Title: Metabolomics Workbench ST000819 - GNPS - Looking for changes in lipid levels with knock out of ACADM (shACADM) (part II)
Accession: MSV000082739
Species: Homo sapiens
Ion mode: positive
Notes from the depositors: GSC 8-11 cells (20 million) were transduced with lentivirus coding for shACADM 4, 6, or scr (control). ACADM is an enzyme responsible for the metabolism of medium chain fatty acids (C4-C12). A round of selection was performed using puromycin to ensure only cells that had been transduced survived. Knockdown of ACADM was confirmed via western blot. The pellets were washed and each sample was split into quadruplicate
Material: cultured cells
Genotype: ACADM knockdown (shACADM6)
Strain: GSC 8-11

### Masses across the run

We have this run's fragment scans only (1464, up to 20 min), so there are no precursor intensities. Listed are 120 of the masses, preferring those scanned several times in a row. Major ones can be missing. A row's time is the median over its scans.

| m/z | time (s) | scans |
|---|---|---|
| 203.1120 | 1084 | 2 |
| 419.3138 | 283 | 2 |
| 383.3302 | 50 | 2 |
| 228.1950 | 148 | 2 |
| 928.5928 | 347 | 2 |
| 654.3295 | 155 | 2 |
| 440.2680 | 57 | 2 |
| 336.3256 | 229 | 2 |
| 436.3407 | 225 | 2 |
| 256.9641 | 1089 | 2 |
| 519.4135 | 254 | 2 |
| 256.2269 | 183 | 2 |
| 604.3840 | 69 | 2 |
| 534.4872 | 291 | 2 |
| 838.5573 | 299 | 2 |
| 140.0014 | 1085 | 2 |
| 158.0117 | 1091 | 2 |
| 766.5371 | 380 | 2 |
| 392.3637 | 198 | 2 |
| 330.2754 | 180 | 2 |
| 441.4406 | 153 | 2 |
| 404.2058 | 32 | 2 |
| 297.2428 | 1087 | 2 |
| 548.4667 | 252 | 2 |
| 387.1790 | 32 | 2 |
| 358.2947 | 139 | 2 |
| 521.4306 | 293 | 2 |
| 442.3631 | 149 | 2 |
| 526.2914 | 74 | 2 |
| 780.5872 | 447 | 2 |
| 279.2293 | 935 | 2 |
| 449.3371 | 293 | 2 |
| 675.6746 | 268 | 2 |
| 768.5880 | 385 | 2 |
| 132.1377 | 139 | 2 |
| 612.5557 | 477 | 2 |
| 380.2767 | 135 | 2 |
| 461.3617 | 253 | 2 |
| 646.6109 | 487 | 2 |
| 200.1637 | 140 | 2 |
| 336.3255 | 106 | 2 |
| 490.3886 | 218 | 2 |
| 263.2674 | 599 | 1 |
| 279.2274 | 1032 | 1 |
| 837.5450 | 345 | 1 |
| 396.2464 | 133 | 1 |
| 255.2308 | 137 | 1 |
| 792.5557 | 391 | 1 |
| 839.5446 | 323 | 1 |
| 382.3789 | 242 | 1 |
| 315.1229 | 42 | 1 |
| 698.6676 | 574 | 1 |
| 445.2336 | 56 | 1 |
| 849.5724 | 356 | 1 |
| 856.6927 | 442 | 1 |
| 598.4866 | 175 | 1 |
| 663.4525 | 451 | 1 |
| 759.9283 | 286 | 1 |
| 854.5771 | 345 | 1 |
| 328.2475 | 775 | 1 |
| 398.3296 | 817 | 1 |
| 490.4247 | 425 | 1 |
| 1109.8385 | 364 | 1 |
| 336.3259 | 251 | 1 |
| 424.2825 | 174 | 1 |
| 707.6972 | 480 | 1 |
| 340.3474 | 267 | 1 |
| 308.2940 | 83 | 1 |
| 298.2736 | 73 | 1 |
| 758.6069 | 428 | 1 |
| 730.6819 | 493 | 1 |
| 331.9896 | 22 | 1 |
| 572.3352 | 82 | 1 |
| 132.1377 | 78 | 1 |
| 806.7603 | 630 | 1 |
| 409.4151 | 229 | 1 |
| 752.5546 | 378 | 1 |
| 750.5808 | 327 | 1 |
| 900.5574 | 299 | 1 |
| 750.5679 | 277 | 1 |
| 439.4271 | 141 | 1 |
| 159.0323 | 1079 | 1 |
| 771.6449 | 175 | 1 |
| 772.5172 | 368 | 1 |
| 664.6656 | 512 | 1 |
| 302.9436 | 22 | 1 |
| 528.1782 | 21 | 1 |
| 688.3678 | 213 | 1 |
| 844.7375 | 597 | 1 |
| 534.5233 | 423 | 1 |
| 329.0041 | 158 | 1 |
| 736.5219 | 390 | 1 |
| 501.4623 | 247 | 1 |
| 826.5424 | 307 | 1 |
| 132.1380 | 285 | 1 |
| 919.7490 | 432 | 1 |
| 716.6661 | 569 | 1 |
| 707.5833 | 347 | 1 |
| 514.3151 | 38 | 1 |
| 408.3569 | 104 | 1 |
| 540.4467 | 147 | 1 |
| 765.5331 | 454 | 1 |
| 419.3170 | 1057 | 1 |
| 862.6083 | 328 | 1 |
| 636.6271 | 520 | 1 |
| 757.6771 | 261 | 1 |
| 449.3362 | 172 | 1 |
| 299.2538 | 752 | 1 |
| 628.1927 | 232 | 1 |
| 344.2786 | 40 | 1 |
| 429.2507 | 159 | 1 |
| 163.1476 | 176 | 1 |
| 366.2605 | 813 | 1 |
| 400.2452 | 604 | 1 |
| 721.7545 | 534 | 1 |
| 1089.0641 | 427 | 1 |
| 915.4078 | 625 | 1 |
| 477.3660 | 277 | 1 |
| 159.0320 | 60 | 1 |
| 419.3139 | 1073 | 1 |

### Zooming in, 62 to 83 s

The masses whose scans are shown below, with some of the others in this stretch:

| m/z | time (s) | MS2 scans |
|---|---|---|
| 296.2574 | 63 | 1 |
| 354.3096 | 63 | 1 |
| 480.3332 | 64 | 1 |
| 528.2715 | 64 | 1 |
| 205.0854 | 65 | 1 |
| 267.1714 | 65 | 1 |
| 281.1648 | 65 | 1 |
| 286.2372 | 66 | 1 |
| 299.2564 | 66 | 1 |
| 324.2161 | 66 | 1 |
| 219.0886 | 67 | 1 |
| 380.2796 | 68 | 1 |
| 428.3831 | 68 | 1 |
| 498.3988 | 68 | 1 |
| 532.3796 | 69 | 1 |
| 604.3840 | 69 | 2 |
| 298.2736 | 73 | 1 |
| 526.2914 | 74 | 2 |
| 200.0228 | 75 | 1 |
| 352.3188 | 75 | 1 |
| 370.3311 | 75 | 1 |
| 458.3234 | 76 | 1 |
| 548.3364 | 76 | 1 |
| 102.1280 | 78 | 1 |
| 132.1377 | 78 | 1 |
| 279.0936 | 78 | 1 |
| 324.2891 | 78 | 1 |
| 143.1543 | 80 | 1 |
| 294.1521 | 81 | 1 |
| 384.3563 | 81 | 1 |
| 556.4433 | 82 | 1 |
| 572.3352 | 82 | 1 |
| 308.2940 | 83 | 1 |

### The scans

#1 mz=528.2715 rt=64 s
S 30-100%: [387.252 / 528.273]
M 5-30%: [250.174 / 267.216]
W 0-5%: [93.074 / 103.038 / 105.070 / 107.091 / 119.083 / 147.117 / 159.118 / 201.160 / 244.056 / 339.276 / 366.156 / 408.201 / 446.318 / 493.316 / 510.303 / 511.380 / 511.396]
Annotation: Ion formula probably C26H43NO8P+. (p = 0.80). Class: Glycerophospholipids.
Assigned peaks:
- m/z 528.273 C26H43NO8P+ precursor
- m/z 387.252 C24H35O4+

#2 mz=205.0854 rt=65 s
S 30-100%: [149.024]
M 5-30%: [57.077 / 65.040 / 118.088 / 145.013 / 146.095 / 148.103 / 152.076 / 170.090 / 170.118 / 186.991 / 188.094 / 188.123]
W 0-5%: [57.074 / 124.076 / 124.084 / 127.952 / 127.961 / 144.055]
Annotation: Ion formula C12H13O3+; adduct and structure open.

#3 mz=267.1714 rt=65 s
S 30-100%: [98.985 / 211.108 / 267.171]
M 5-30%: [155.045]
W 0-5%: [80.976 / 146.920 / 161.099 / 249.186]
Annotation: Ranked ion formulas (unconfirmed): C12H28O4P+, score 0.42. Precursor loses C4H8 to 211.108.

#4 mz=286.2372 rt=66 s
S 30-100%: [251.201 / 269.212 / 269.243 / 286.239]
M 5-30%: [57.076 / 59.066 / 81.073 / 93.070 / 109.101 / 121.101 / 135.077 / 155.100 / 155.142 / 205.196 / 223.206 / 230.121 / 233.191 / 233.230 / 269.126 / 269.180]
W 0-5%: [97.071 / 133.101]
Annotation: Ion formula probably C16H32NO3+. (p = 0.80).
Assigned peaks:
- m/z 286.239 C16H32NO3+ precursor
- m/z 269.212 C16H29O3+ (NH3 lost)
- m/z 251.201 C16H27O2+ (H2O + NH3 lost)
- m/z 233.191 C16H25O+ (2 H2O + NH3 lost)
- m/z 223.206 C15H27O+ (CH5NO2 lost)
- m/z 205.196 C15H25+
- m/z 155.142 C10H19O+
- m/z 133.101 C10H13+
- m/z 121.101 C9H13+
- m/z 109.101 C8H13+
- m/z 93.070 C7H9+

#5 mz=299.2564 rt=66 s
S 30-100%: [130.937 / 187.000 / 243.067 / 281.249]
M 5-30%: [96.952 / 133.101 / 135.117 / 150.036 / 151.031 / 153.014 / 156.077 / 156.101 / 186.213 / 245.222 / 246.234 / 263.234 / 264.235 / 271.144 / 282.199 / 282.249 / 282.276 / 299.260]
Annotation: Ion formula probably C18H35O3+. This spectrum alone may not be enough to confirm it.

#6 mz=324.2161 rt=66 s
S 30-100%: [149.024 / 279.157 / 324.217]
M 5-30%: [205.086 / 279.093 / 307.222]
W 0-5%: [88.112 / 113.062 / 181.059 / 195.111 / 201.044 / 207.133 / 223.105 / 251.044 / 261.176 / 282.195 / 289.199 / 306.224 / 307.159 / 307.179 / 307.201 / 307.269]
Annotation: Ion formula C18H30NO4+; adduct and structure open. A better scan would help confirm this.

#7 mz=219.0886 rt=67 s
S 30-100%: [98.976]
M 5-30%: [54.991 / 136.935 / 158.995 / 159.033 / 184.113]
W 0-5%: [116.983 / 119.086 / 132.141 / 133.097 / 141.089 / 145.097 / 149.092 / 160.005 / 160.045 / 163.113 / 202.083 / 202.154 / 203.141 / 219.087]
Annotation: Likely metal adduct ion. (p = 0.71)

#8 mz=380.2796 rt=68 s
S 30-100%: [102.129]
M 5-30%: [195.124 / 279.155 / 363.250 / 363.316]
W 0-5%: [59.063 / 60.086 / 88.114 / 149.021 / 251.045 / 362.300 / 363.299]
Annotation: Ranked ion formulas (unconfirmed): C22H38NO4+, score 0.86. By mass alone: 102.129 C6H16N+.

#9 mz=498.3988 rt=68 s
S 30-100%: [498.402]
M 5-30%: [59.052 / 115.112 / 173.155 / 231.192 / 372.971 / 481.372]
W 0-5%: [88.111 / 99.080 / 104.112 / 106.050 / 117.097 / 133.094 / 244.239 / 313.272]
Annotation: Precursor loses NH3 to 481.372. By mass alone: 115.112 C7H15O+.

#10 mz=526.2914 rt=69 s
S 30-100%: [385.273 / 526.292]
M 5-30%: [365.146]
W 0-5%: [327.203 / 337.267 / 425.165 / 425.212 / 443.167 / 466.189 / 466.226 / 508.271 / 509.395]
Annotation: Lipid: LPE 22:6 (C27H44NO7P, [M+H]+). The chain is known only by its carbons and double bonds.
Assigned peaks:
- m/z 526.292 C27H45NO7P+ precursor
- m/z 385.273 C25H37O3+

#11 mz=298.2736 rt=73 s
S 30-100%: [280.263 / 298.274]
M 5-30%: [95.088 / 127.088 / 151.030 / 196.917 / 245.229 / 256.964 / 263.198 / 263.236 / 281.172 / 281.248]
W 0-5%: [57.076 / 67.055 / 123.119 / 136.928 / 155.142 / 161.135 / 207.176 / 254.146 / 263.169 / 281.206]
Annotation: Ion formula C18H36NO2+; adduct and structure open. (p = 0.99).
Assigned peaks:
- m/z 298.274 C18H36NO2+ precursor
- m/z 281.248 C18H33O2+ (NH3 lost)
- m/z 280.263 C18H34NO+ (H2O lost)
- m/z 263.236 C18H31O+ (H2O + NH3 lost)
- m/z 155.142 C10H19O+
- m/z 67.055 C5H7+

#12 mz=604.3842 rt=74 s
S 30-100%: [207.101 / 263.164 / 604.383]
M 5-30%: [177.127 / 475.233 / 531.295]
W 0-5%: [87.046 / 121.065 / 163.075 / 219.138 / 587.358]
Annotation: [M+NH4]+ of C34H50O8, probably Cc1cc(CCC(=O)OCCOCCOCCOC(=O)CCc2cc(C)c(O)c(C(C)(C)C)c2)cc(C(C)(C)C)c1O. (p = 0.81). Class: Benzene and substituted derivatives.
Assigned peaks:
- m/z 604.383 C34H54NO8+ precursor
- m/z 587.358 C34H51O8+ (NH3 lost)
- m/z 531.295 C30H43O8+ (C4H11N lost)
- m/z 475.233 C26H35O8+
- m/z 263.164 C16H23O3+
- m/z 219.138 C14H19O2+
- m/z 207.101 C12H15O3+
- m/z 177.127 C12H17O+
- m/z 163.075 C10H11O2+
Possible structures for C34H50O8 [M+NH4]+ (probability):
- 81% Cc1cc(CCC(=O)OCCOCCOCCOC(=O)CCc2cc(C)c(O)c(C(C)(C)C)c2)cc(C(C)(C)C)c1O
- 5% Cc1cc(O)c(C(C)(C)C)cc1CCC(=O)OCCOCCOCCOC(=O)CCc1cc(C(C)(C)C)c(O)cc1C
- 14% something else

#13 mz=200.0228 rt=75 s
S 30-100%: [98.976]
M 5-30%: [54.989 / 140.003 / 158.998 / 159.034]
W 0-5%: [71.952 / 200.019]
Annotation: Likely calcium adduct ion: CaC6H10NO4+. (p = 0.80)

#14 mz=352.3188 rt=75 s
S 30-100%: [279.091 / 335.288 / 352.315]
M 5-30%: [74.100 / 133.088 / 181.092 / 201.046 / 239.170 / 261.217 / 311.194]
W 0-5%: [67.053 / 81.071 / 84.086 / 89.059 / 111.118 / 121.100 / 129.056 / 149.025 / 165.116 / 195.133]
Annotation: Ion formula probably C22H42NO2+. A better scan would help confirm this.

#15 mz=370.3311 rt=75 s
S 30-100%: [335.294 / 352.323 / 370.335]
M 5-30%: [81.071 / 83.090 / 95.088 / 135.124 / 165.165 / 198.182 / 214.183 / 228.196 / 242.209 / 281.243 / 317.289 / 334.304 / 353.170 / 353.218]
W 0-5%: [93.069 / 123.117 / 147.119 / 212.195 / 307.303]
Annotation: Ranked ion formulas (unconfirmed): C22H44NO3+, score 0.91. The first would be C22H43NO3 as [M+H]+. If C22H44NO3+: fragment formulas: 352.323 C22H42NO2+, 335.294 C22H39O2+, 228.196 C13H26NO2+, 123.117 C9H15+, 93.069 C7H9+, 81.071 C6H9+. Precursor loses H2O to 352.323, H2O + NH3 to 335.294.

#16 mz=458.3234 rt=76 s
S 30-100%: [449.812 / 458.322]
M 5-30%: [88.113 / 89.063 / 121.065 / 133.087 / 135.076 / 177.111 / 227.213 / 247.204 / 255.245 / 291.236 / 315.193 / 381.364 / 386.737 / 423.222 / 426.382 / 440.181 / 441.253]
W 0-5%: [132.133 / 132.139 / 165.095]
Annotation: Precursor loses C8H13NO5 to 255.245. By mass alone: 133.087 C6H13O3+, 132.139 C7H18NO+, 121.065 C8H9O+. Possible markers: 133.087 (polyethylene glycol unit).

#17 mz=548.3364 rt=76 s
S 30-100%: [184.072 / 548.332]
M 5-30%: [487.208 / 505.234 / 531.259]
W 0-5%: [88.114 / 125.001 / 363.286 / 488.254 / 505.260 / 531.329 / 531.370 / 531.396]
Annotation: Ion formula probably C27H51NO8P+. (p = 0.82).
Assigned peaks:
- m/z 548.332 C27H51NO8P+ precursor
- m/z 363.286 C23H39O3+
- m/z 184.072 C5H15NO4P+

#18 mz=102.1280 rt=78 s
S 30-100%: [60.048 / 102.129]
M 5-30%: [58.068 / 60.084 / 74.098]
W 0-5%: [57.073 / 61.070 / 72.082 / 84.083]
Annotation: Ion formula probably C6H16N+.

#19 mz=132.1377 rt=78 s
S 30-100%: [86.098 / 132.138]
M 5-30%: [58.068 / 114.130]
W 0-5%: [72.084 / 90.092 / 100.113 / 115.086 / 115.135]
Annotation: Ion formula probably C7H18NO+. This spectrum alone may not be enough to confirm it.

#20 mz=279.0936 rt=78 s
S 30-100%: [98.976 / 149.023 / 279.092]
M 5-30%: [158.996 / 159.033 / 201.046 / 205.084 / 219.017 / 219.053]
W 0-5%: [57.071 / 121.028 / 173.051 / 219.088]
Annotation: Ion formula C18H16OP+; adduct and structure open. Some main peaks are unassigned, so the spectrum may be mixed.

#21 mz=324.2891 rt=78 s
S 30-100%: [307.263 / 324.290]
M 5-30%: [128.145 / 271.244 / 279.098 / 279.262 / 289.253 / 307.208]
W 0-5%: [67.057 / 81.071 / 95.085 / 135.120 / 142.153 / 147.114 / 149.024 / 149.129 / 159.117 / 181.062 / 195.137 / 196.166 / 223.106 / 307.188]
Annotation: Ion formula C20H38NO2+; adduct and structure open. (p = 0.99).
Assigned peaks:
- m/z 324.290 C20H38NO2+ precursor
- m/z 307.263 C20H35O2+ (NH3 lost)
- m/z 289.253 C20H33O+ (H2O + NH3 lost)
- m/z 195.137 C12H19O2+
- m/z 159.117 C12H15+
- m/z 95.085 C7H11+
- m/z 81.071 C6H9+

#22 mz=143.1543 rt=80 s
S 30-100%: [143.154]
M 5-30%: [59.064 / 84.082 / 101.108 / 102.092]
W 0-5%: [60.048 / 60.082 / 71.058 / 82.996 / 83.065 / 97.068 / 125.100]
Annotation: Ion formula probably C8H19N2+. Another ion of the same compound would help confirm this.

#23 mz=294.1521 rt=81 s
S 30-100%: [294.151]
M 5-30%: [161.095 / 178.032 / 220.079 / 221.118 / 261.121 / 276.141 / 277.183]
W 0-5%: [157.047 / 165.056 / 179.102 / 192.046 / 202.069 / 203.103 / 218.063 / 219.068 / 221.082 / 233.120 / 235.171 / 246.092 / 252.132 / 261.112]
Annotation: Ranked ion formulas (unconfirmed): C16H24NO2S+, score 0.31. Precursor loses H2O to 276.141.

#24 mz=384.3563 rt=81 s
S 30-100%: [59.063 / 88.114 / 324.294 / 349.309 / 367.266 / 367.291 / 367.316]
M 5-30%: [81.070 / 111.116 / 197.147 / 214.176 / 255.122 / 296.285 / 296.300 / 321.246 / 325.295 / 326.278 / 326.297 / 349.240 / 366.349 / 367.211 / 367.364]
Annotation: By mass alone: 111.116 C8H15+, 81.070 C6H9+.

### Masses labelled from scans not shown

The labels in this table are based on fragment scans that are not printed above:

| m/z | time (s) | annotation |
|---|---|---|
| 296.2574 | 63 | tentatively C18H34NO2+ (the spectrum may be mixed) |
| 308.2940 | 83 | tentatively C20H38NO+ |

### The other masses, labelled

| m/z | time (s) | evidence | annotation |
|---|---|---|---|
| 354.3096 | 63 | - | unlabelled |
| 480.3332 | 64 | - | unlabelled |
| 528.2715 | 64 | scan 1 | tentatively C26H43NO8P+ |
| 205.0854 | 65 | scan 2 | probably C12H13O3+ |
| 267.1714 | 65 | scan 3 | unlabelled |
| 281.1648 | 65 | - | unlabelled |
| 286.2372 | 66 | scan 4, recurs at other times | tentatively C16H32NO3+ (perhaps background, or a peak's tail) |
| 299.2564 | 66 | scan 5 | tentatively C18H35O3+ |
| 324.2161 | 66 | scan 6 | probably C18H30NO4+ |
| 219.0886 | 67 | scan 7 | probably a metal adduct ion |
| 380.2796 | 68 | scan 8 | unlabelled |
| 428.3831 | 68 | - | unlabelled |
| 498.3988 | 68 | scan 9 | unlabelled |
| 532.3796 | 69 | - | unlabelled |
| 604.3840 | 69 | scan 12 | likely Cc1cc(CCC(=O)OCCOCCOCCOC(=O)CCc2cc(C)c(O)c(C(C)(C)C)c2)cc(C(C)(C)C)c1O, C34H50O8 [M+NH4]+, usually a lab contaminant |
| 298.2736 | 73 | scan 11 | C18H36NO2+ |
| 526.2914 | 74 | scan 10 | LPE 22:6, C27H44NO7P [M+H]+ |
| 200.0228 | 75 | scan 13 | probably a calcium adduct ion |
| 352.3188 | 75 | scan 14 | tentatively C22H42NO2+ |
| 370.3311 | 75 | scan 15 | unlabelled |
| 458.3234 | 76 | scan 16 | unlabelled |
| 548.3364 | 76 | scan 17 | tentatively C27H51NO8P+ |
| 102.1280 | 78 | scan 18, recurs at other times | tentatively C6H16N+ (perhaps background, or a peak's tail) |
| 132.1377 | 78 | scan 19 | tentatively C7H18NO+ |
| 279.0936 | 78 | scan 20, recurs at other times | probably C18H16OP+ (the spectrum may be mixed) (perhaps background, or a peak's tail) |
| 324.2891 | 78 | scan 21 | C20H38NO2+ |
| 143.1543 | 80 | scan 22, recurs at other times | tentatively C8H19N2+ (perhaps background, or a peak's tail) |
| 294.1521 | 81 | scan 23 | unlabelled |
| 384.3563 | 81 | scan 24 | unlabelled |
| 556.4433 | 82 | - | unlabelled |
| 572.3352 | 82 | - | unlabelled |